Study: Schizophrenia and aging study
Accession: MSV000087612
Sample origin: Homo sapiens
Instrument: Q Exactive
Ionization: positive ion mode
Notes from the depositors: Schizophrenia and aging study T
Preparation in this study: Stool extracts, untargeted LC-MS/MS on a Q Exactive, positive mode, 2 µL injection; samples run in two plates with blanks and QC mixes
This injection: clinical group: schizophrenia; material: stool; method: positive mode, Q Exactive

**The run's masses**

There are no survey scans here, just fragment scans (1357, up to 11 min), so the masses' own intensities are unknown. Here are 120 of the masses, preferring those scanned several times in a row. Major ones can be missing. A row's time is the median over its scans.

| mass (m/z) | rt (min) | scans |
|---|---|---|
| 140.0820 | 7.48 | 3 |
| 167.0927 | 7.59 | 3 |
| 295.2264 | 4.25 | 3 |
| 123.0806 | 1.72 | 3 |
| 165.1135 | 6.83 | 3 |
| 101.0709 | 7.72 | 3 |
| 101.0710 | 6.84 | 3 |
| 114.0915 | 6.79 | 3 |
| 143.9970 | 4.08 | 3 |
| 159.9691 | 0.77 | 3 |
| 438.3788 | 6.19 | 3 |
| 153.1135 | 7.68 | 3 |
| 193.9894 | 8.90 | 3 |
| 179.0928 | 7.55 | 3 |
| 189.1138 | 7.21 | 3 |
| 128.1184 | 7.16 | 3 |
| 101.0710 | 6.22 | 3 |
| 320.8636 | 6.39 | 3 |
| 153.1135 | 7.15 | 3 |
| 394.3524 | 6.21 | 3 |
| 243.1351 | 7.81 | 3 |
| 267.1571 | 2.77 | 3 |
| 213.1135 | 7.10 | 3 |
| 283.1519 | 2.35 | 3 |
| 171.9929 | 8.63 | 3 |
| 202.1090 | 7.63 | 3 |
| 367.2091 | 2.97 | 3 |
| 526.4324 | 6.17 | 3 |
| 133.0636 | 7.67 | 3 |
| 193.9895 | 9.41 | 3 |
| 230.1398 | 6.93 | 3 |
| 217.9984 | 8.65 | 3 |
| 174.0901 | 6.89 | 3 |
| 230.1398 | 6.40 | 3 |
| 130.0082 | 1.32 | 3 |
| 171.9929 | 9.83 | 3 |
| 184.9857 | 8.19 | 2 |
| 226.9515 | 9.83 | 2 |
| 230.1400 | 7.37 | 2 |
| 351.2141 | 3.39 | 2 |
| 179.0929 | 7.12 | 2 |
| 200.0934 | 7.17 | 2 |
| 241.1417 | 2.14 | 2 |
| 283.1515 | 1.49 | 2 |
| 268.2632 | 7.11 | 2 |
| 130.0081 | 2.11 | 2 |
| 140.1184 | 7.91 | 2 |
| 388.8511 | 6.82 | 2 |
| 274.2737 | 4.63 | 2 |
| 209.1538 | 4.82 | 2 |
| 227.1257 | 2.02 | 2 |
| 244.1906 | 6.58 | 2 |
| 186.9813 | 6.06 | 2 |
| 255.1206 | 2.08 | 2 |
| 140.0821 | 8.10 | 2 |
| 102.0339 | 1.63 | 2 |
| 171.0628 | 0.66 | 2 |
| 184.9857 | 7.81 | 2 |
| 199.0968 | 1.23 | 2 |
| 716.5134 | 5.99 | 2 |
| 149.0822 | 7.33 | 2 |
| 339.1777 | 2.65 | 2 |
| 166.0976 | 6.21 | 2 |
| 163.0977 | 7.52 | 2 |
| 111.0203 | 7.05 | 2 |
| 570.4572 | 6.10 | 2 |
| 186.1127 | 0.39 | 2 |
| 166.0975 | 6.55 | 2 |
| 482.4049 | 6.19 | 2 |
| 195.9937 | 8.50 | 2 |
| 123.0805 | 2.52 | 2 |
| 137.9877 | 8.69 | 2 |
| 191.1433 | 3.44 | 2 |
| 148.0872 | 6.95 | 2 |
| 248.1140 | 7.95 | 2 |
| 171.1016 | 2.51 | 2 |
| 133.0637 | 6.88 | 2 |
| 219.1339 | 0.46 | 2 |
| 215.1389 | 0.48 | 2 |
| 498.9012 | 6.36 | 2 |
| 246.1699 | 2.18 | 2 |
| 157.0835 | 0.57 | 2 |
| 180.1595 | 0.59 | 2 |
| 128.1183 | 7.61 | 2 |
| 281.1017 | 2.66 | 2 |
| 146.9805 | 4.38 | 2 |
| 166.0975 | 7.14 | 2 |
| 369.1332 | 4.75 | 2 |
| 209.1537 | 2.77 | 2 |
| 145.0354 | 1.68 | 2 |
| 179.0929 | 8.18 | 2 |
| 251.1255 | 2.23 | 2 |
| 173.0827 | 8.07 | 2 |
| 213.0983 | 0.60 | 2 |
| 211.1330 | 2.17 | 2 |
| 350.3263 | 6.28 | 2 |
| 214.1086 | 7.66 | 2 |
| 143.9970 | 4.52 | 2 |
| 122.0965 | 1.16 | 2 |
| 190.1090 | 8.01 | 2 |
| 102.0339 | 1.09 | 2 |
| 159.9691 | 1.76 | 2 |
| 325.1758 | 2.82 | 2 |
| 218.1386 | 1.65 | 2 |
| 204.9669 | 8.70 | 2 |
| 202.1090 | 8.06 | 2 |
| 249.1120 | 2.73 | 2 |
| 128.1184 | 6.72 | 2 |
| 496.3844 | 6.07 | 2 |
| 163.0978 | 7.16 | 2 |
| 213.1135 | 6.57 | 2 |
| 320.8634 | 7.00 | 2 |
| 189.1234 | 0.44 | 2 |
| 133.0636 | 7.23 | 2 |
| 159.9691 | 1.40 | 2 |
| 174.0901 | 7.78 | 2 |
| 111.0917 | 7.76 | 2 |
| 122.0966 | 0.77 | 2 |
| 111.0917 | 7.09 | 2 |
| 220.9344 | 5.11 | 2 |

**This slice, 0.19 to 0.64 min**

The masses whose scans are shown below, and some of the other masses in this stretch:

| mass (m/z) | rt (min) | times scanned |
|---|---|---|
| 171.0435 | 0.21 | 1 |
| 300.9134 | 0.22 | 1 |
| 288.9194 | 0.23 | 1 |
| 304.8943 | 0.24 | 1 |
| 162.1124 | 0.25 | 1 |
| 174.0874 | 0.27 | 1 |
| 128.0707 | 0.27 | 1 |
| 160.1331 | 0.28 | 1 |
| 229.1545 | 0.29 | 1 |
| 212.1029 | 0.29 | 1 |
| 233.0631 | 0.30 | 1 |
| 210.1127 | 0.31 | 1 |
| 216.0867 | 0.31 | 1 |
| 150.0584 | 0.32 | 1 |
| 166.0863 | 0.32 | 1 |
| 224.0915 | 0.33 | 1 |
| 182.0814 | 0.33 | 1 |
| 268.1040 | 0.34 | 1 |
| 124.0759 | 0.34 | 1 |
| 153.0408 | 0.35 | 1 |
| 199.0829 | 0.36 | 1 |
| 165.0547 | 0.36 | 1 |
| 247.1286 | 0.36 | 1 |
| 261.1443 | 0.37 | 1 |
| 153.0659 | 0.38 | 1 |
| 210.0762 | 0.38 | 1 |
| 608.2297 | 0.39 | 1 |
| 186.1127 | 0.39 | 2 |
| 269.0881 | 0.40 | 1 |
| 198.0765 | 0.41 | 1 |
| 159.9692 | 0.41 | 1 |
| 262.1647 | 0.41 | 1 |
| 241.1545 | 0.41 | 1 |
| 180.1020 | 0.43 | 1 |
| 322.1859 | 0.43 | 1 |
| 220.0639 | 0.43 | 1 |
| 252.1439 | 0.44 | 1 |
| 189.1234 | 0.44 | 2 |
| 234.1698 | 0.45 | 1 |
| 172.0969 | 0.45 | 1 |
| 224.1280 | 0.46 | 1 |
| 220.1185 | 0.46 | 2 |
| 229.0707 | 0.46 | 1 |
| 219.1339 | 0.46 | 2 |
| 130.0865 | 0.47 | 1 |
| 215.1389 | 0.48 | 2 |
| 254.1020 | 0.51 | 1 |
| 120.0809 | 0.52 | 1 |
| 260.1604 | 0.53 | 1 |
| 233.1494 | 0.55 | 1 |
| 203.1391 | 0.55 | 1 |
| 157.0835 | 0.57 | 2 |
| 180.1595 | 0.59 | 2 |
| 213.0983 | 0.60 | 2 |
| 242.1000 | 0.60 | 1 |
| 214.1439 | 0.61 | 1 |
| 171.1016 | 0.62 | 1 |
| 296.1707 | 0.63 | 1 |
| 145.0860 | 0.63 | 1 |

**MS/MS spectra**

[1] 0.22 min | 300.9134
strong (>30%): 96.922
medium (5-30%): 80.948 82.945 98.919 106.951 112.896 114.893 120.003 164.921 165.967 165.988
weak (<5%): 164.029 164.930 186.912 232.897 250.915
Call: Reads as inorganic or metal-containing ion. Confidence 0.80.

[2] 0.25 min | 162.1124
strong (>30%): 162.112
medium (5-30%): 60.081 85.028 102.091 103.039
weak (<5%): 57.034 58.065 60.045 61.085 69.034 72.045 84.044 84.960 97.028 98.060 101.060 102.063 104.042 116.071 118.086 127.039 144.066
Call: Ion formula C7H16NO3+; adduct and structure open. Confidence 1.00.
Fragment ions: 60.081 C3H10N+ | 85.028 C4H5O2+ | 98.060 C5H8NO+ | 101.060 C5H9O2+ loss of C2H7NO | 102.091 C5H12NO+ loss of C2H4O2 | 103.039 C4H7O3+ loss of C3H9N | 162.112 precursor

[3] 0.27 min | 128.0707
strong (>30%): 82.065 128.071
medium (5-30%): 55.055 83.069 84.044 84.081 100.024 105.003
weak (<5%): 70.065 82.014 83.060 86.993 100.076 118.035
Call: Ion formula C6H10NO2+; adduct and structure open. Confidence 1.00. Class: Carboxylic acids and derivatives.
Fragment ions: 55.055 C4H7+ loss of C2H3NO2 | 82.065 C5H8N+ loss of CH2O2 | 84.044 C4H6NO+ loss of C2H4O | 84.081 C5H10N+ loss of CO2 | 128.071 precursor

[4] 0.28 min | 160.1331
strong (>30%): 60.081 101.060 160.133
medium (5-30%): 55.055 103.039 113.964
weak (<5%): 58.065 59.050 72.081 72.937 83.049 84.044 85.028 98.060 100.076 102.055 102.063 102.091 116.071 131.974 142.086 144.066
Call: Ion formula C8H18NO2+; adduct and structure open. Confidence 1.00.
Fragment ions: 55.055 C4H7+ | 60.081 C3H10N+ | 83.049 C5H7O+ | 84.044 C4H6NO+ | 85.028 C4H5O2+ | 98.060 C5H8NO+ | 101.060 C5H9O2+ loss of C3H9N | 102.055 C4H8NO2+ loss of C4H10 | 102.091 C5H12NO+ loss of C3H6O | 116.071 C5H10NO2+ loss of C3H8 | 160.133 precursor

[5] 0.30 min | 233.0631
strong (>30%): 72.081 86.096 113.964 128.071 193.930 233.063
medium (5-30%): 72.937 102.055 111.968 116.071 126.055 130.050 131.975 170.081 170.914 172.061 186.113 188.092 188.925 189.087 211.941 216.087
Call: Low-mass fragments fit 130.050 C5H8NO3+, 128.071 C6H10NO2+, 126.055 C6H8NO2+, 102.055 C4H8NO2+. No formula scored well. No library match.

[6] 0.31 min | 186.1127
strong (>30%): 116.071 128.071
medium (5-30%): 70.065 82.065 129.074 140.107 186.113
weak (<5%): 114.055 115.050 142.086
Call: C9H16NO3+; most likely C9H15NO3 as [M+H]+. No structure assigned. Confidence 0.96. Class: Carboxylic acids and derivatives.
Fragment ions: 70.065 C4H8N+ | 82.065 C5H8N+ | 116.071 C5H10NO2+ loss of C4H6O | 128.071 C6H10NO2+ loss of C3H6O | 140.107 C8H14NO+ loss of CH2O2 | 186.113 precursor

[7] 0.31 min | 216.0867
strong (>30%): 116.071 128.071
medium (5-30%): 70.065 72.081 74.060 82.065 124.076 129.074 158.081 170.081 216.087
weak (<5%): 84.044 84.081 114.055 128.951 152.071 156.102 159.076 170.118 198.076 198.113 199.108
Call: Ion formula C9H14NO5+; adduct and structure open. A better scan would help confirm this. Confidence 0.97.
Fragment ions: 70.065 C4H8N+ | 72.081 C4H10N+ | 74.060 C3H8NO+ | 82.065 C5H8N+ | 84.044 C4H6NO+ | 84.081 C5H10N+ | 114.055 C5H8NO2+ | 116.071 C5H10NO2+ | 124.076 C7H10NO+ loss of C2H4O4 | 128.071 C6H10NO2+ loss of C3H4O3 | 152.071 C8H10NO2+ loss of CH2O2 + H2O | 158.081 C7H12NO3+ loss of C2H2O2 | 170.081 C8H12NO3+ loss of CH2O2 | 216.087 precursor

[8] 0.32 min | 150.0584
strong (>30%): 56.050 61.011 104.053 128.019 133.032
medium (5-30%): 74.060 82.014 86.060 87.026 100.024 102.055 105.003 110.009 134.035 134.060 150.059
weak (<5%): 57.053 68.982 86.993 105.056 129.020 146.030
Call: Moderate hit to Methionine, CSCCC(N)C(=O)O; C5H11NO2S as [M+H]+. The formula is firmer than the structure. Compound class: Organic acids and derivatives / Carboxylic acids and derivatives.
Fragment ions: 56.050 C3H6N+ loss of C2H6O2S | 61.011 C2H5S+ loss of C3H7NO2 | 74.060 C3H8NO+ loss of C2H4OS | 87.026 C4H7S+ loss of CH5NO2 | 102.055 C4H8NO2+ loss of CH4S | 104.053 C4H10NS+ loss of CH2O2 | 133.032 C5H9O2S+ loss of NH3 | 150.059 precursor

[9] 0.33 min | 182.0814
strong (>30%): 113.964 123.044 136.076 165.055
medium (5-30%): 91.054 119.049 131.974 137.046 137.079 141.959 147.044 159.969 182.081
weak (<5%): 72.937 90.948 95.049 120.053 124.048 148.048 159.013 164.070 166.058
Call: Best structure, with high confidence: Tyrosine, NC(Cc1ccc(O)cc1)C(=O)O (C9H11NO3, [M+H]+). Confidence 0.94. Class: Carboxylic acids and derivatives.
Chance of each structure for C9H11NO3 [M+H]+: 0.94 Tyrosine, NC(Cc1ccc(O)cc1)C(=O)O | 0.06 other
Fragment ions: 91.054 C7H7+ benzyl/tropylium | 119.049 C8H7O+ loss of CH5NO2 | 123.044 C7H7O2+ loss of C2H5NO | 136.076 C8H10NO+ tyrosine immonium | 147.044 C9H7O2+ loss of H2O + NH3 | 165.055 C9H9O3+ loss of NH3 | 182.081 precursor

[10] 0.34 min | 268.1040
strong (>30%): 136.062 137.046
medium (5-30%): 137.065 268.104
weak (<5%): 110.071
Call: Best structure, with high confidence: Adenosine, Nc1ncnc2c1ncn2C1OC(CO)C(O)C1O (C10H13N5O4, [M+H]+). Confidence 0.92. Class: Purine nucleosides.
Chance of each structure for C10H13N5O4 [M+H]+: 0.92 Adenosine, Nc1ncnc2c1ncn2C1OC(CO)C(O)C1O | 0.08 other
Fragment ions: 110.071 C5H8N3+ | 136.062 C5H6N5+ protonated adenine | 137.046 C5H5N4O+ | 268.104 precursor

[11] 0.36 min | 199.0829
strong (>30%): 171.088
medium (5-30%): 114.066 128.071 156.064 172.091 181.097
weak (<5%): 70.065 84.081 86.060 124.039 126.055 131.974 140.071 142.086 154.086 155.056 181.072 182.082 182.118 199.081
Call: C7H11N4O3+; most likely C7H10N4O3 as [M+H]+. No structure assigned. Confidence 0.96.
Fragment ions: 86.060 C4H8NO+ | 114.066 C4H8N3O+ loss of C3H3NO2 | 128.071 C6H10NO2+ loss of CHN3O | 156.064 C5H8N4O2+• | 171.088 C6H11N4O2+ loss of CO | 199.081 precursor

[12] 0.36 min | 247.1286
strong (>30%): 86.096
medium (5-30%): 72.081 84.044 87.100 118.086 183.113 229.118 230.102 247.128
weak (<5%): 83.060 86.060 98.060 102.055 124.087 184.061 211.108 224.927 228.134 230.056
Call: C10H19N2O5+; most likely C10H18N2O5 as [M+H]+. No structure assigned. Confidence 0.96. Class: Carboxylic acids and derivatives.
Chance of each structure for C10H18N2O5 [M+H]+: 0.14 Ile-Asp, CCC(C)C(N)C(=O)NC(CC(=O)O)C(=O)O | 0.12 Leu-Asp, CC(C)CC(N)C(=O)NC(CC(=O)O)C(=O)O | 0.03 Asp-Ile, CCC(C)C(NC(=O)C(N)CC(=O)O)C(=O)O | 0.71 other
Fragment ions: 72.081 C4H10N+ | 84.044 C4H6NO+ | 86.096 C5H12N+ | 118.086 C5H12NO2+ | 183.113 C9H15N2O2+ loss of CH2O2 + H2O | 229.118 C10H17N2O4+ loss of H2O | 230.102 C10H16NO5+ loss of NH3 | 247.128 precursor

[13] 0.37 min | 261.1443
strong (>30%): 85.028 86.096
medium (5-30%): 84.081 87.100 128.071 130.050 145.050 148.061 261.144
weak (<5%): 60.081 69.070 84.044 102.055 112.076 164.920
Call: [M+H]+ of C11H20N2O5. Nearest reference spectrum Leu-Glu, CC(C)CC(N)C(=O)NC(CCC(=O)O)C(=O)O; the fit is partial, so an isomer is as likely. (Organic acids and derivatives > Carboxylic acids and derivatives).
Fragment ions: 69.070 C5H9+ | 84.044 C4H6NO+ | 84.081 C5H10N+ | 85.028 C4H5O2+ | 86.096 C5H12N+ | 102.055 C4H8NO2+ | 130.050 C5H8NO3+ | 148.061 C5H10NO4+ | 261.144 precursor

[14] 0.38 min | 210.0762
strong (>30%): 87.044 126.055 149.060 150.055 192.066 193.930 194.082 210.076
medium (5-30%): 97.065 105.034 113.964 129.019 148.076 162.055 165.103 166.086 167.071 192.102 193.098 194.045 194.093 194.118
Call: C10H12NO4+; most likely C10H11NO4 as [M+H]+. No structure assigned. Confidence 0.84.
Fragment ions: 87.044 C4H7O2+ | 97.065 C6H9O+ | 105.034 C7H5O+ | 126.055 C6H8NO2+ loss of C4H4O2 | 129.019 C5H5O4+ loss of C5H7N | 148.076 C9H10NO+ loss of CH2O3 | 149.060 C9H9O2+ loss of CH3NO2 | 150.055 C8H8NO2+ loss of C2H4O2 | 162.055 C9H8NO2+ loss of CH4O2 | 166.086 C9H12NO2+ loss of CO2 | 167.071 C9H11O3+ loss of HNCO | 192.066 C10H10NO3+ loss of H2O | 194.045 C9H8NO4+ loss of CH4 | 210.076 precursor

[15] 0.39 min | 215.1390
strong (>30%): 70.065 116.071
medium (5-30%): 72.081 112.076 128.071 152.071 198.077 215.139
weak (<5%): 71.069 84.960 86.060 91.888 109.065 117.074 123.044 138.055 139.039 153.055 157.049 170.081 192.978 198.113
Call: C10H19N2O3+; most likely C10H18N2O3 as [M+H]+. No structure assigned. Confidence 0.92. Class: Carboxylic acids and derivatives.
Chance of each structure for C10H18N2O3 [M+H]+: 0.15 H-Pro-Val-OH, CC(C)C(NC(=O)C1CCCN1)C(=O)O | 0.85 other
Fragment ions: 70.065 C4H8N+ | 72.081 C4H10N+ | 112.076 C6H10NO+ | 116.071 C5H10NO2+ loss of C5H9NO | 128.071 C6H10NO2+ loss of C4H9NO | 152.071 C8H10NO2+ | 170.081 C8H12NO3+ loss of C2H7N | 215.139 precursor

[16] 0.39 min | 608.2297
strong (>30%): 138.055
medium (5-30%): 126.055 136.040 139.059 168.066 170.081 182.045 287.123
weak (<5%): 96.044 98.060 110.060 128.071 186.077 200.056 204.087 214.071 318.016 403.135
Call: Ion formula C24H38N3O15+; adduct and structure open. Confidence 0.97. Class: Organooxygen compounds.
Fragment ions: 96.044 C5H6NO+ | 126.055 C6H8NO2+ | 136.040 C7H6NO2+ | 138.055 C7H8NO2+ | 168.066 C8H10NO3+ | 170.081 C8H12NO3+ | 182.045 C8H8NO4+ | 287.123 C12H19N2O6+

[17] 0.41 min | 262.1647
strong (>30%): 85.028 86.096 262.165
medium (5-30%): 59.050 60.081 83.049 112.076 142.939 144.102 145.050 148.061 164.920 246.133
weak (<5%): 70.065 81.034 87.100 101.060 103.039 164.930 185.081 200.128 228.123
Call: Lipid: CAR 5:0;O (C12H23NO5, [M+H]+).
Fragment ions: 59.050 C3H7O+ | 60.081 C3H10N+ | 70.065 C4H8N+ | 83.049 C5H7O+ | 85.028 C4H5O2+ | 86.096 C5H12N+ | 112.076 C6H10NO+ | 144.102 C7H14NO2+ | 145.050 C6H9O4+ | 148.061 C5H10NO4+ | 200.128 C10H18NO3+ loss of C2H6O2 | 246.133 C11H20NO5+ loss of CH4 | 262.165 precursor

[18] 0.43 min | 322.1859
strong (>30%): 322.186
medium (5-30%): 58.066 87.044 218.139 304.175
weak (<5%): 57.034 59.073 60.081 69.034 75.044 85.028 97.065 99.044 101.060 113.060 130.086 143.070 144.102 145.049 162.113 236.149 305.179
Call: Ion formula C14H28NO7+; adduct and structure open. Confidence 0.96.
Fragment ions: 57.034 C3H5O+ | 58.066 C3H8N+ | 60.081 C3H10N+ | 69.034 C4H5O+ | 85.028 C4H5O2+ | 87.044 C4H7O2+ | 99.044 C5H7O2+ | 101.060 C5H9O2+ | 113.060 C6H9O2+ | 130.086 C6H12NO2+ | 143.070 C7H11O3+ | 144.102 C7H14NO2+ | 145.049 C6H9O4+ | 162.113 C7H16NO3+ | 218.139 C10H20NO4+ | 236.149 C10H22NO5+ loss of C4H6O2 | 304.175 C14H26NO6+ loss of H2O | 322.186 precursor

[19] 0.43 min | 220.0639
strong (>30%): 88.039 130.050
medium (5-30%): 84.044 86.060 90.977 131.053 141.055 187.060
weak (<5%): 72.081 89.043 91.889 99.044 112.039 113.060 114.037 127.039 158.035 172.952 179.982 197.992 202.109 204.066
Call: C8H14NO4S+; most likely C8H13NO4S as [M+H]+. No structure assigned. Confidence 0.94. Class: Carboxylic acids and derivatives.
Chance of each structure for C8H13NO4S [M+H]+: 0.13 N-acetyl-S-(1Z)-propenyl-cysteine-sulfoxide, CC=CS(=O)CC(NC(C)=O)C(=O)O | 0.87 other
Fragment ions: 84.044 C4H6NO+ | 86.060 C4H8NO+ | 88.039 C3H6NO2+ | 112.039 C5H6NO2+ | 130.050 C5H8NO3+ loss of C3H6OS | 141.055 C7H9O3+ loss of CH5NOS

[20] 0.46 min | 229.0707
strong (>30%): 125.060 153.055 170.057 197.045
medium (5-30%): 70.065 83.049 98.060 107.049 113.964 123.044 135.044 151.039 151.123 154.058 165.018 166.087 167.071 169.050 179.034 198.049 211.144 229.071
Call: C10H13O6+; most likely C10H12O6 as [M+H]+. No structure assigned. Confidence 0.96.
Fragment ions: 83.049 C5H7O+ | 107.049 C7H7O+ | 123.044 C7H7O2+ | 125.060 C7H9O2+ | 135.044 C8H7O2+ loss of C2H6O4 | 151.039 C8H7O3+ loss of C2H6O3 | 153.055 C8H9O3+ loss of C2H4O3 | 165.018 C8H5O4+ | 167.071 C9H11O3+ loss of CH2O3 | 169.050 C8H9O4+ loss of C2H4O2 | 170.057 C8H10O4+• | 179.034 C9H7O4+ | 197.045 C9H9O5+ loss of CH4O | 229.071 precursor

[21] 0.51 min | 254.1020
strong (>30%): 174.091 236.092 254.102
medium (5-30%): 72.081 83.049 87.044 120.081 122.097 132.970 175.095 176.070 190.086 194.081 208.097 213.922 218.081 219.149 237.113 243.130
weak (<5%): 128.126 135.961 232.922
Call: Ion formula C12H16NO5+; adduct and structure open. Confidence 0.98.
Chance of each structure for C12H15NO5 [M+H]+: 0.11 O=C(O)CCCN1C(=O)C2C3CCC(O3)C2C1=O | 0.89 other
Fragment ions: 72.081 C4H10N+ | 83.049 C5H7O+ | 87.044 C4H7O2+ | 120.081 C8H10N+ | 122.097 C8H12N+ | 174.091 C11H12NO+ loss of CH4O4 | 176.070 C10H10NO2+ loss of C2H6O3 | 190.086 C11H12NO2+ loss of CH2O2 + H2O | 194.081 C10H12NO3+ loss of C2H4O2 | 208.097 C11H14NO3+ loss of CH2O2 | 218.081 C12H12NO3+ loss of 2 H2O | 236.092 C12H14NO4+ loss of H2O | 254.102 precursor

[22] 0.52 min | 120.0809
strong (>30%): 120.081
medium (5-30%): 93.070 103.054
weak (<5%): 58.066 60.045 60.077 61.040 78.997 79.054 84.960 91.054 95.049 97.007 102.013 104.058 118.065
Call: Ion formula C8H10N+; adduct and structure open. Confidence 1.00.
Fragment ions: 91.054 C7H7+ loss of CH3N | 93.070 C7H9+ loss of HCN | 103.054 C8H7+ loss of NH3 | 120.081 precursor

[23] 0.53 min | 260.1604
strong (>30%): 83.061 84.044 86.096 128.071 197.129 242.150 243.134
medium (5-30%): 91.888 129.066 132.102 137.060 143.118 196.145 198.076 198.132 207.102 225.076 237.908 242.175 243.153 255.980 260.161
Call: C11H22N3O4+; most likely C11H21N3O4 as [M+H]+. No structure assigned. Confidence 0.95. Class: Carboxylic acids and derivatives.
Chance of each structure for C11H21N3O4 [M+H]+: 0.10 Gln-Ile, CCC(C)C(NC(=O)C(N)CCC(N)=O)C(=O)O | 0.06 Gln-Leu, CC(C)CC(NC(=O)C(N)CCC(N)=O)C(=O)O | 0.84 other
Fragment ions: 83.061 C4H7N2+ | 84.044 C4H6NO+ | 86.096 C5H12N+ | 128.071 C6H10NO2+ | 129.066 C5H9N2O2+ | 132.102 C6H14NO2+ | 137.060 C8H9O2+ | 143.118 C7H15N2O+ | 196.145 C10H18N3O+ loss of CH2O2 + H2O | 197.129 C10H17N2O2+ loss of CH5NO2 | 242.150 C11H20N3O3+ loss of H2O | 243.134 C11H19N2O4+ loss of NH3 | 260.161 precursor

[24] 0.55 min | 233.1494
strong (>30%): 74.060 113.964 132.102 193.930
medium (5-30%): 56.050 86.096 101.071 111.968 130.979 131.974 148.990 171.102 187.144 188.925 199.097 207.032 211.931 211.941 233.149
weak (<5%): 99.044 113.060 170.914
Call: C10H21N2O4+; most likely C10H20N2O4 as [M+H]+. No structure assigned. Confidence 0.96. Class: Carboxylic acids and derivatives.
Fragment ions: 56.050 C3H6N+ | 74.060 C3H8NO+ | 86.096 C5H12N+ | 99.044 C5H7O2+ | 101.071 C4H9N2O+ | 113.060 C6H9O2+ | 132.102 C6H14NO2+ | 171.102 C9H15O3+ loss of CH6N2O | 187.144 C9H19N2O2+ loss of CH2O2 | 233.149 precursor

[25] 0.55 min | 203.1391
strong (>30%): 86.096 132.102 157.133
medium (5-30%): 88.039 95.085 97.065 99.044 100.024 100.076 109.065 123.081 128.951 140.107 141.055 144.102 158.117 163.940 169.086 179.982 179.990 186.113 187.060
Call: C9H19N2O3+; most likely C9H18N2O3 as [M+H]+. No structure assigned. Confidence 0.83. Class: Carboxylic acids and derivatives.
Chance of each structure for C9H18N2O3 [M+H]+: 0.22 Ala-Ile, CCC(C)C(NC(=O)C(C)N)C(=O)O | 0.10 Ala-Leu, CC(C)CC(NC(=O)C(C)N)C(=O)O | 0.68 other
Fragment ions: 86.096 C5H12N+ | 88.039 C3H6NO2+ | 95.085 C7H11+ | 97.065 C6H9O+ | 99.044 C5H7O2+ | 100.076 C5H10NO+ | 109.065 C7H9O+ | 123.081 C8H11O+ | 132.102 C6H14NO2+ loss of C3H5NO | 140.107 C8H14NO+ loss of CH5NO2 | 144.102 C7H14NO2+ loss of C2H5NO | 157.133 C8H17N2O+ loss of CH2O2 | 158.117 C8H16NO2+ loss of CH3NO | 186.113 C9H16NO3+ loss of NH3

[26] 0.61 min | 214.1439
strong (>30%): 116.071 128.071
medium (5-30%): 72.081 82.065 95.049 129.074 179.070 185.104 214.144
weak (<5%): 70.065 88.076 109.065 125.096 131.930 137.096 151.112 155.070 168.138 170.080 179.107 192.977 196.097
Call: C11H20NO3+; most likely C11H19NO3 as [M+H]+. No structure assigned. Confidence 0.93.
Fragment ions: 70.065 C4H8N+ | 72.081 C4H10N+ | 82.065 C5H8N+ | 88.076 C4H10NO+ | 95.049 C6H7O+ | 109.065 C7H9O+ | 116.071 C5H10NO2+ loss of C6H10O | 128.071 C6H10NO2+ loss of C5H10O | 168.138 C10H18NO+ loss of CH2O2 | 214.144 precursor

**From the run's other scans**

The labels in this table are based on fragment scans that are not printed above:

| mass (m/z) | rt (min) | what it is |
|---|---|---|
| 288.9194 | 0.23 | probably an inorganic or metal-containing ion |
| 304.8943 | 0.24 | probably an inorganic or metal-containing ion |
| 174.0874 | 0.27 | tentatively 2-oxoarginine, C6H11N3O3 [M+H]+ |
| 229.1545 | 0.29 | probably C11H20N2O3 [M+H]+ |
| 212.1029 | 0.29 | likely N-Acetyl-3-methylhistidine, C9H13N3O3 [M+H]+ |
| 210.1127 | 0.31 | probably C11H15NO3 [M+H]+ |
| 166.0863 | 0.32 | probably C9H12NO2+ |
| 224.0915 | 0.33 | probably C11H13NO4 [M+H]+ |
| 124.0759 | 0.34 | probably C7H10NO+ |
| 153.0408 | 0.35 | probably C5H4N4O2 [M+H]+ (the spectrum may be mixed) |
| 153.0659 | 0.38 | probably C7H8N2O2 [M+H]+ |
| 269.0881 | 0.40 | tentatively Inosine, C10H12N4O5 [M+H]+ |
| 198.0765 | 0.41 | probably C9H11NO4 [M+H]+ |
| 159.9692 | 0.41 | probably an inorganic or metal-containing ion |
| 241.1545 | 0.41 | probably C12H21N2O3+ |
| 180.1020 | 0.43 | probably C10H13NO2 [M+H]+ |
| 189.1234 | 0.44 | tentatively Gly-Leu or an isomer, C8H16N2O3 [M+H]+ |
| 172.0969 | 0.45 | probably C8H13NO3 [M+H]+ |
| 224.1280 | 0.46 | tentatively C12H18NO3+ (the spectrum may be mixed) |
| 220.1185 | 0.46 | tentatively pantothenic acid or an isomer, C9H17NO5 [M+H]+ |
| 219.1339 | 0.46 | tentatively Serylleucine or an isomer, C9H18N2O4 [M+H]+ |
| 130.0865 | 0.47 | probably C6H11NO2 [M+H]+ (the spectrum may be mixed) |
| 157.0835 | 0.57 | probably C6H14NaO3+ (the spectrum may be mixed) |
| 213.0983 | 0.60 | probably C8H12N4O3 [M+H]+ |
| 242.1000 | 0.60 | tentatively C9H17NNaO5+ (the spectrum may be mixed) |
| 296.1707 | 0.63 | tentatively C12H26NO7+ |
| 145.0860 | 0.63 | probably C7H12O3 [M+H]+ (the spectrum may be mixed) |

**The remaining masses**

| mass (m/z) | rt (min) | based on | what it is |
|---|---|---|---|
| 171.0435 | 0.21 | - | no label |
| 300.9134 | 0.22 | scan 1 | probably an inorganic or metal-containing ion |
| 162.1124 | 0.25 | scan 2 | C7H16NO3+ |
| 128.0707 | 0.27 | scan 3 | C6H10NO2+ |
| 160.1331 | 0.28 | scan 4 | C8H18NO2+ |
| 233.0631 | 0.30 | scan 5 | no label |
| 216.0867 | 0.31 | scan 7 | probably C9H14NO5+ |
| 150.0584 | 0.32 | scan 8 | tentatively Methionine or an isomer, C5H11NO2S [M+H]+ |
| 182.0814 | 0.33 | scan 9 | Tyrosine, C9H11NO3 [M+H]+ |
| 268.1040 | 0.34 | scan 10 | Adenosine, C10H13N5O4 [M+H]+ |
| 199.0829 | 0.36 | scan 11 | probably C7H10N4O3 [M+H]+ |
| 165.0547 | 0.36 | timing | probably [M+H-NH3]+ of the molecule that gives 182.0814 (Tyrosine) |
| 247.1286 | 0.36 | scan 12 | probably C10H18N2O5 [M+H]+ |
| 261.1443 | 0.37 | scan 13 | tentatively Leu-Glu or an isomer, C11H20N2O5 [M+H]+ |
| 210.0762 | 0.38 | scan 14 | probably C10H11NO4 [M+H]+ |
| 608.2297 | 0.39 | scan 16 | C24H38N3O15+ |
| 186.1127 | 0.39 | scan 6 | probably C9H15NO3 [M+H]+ |
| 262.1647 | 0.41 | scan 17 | CAR 5:0;O, C12H23NO5 [M+H]+ |
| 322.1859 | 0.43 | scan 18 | C14H28NO7+ |
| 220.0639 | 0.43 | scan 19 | probably C8H13NO4S [M+H]+ |
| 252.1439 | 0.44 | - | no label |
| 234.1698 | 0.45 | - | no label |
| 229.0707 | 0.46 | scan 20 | probably C10H12O6 [M+H]+ |
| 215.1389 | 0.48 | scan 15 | probably C10H18N2O3 [M+H]+ |
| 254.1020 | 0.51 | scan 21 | C12H16NO5+ |
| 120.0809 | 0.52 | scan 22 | C8H10N+ |
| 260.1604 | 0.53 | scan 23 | probably C11H21N3O4 [M+H]+ |
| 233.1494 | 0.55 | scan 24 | probably C10H20N2O4 [M+H]+ |
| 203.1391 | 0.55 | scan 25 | probably C9H18N2O3 [M+H]+ |
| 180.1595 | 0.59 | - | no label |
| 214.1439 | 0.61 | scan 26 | probably C11H19NO3 [M+H]+ |
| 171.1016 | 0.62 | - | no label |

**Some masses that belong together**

- At 0.33 min, 2 masses probably come from one molecule, Tyrosine (C9H11NO3): 182.0814 [M+H]+ and 165.0547 [M+H-NH3]+.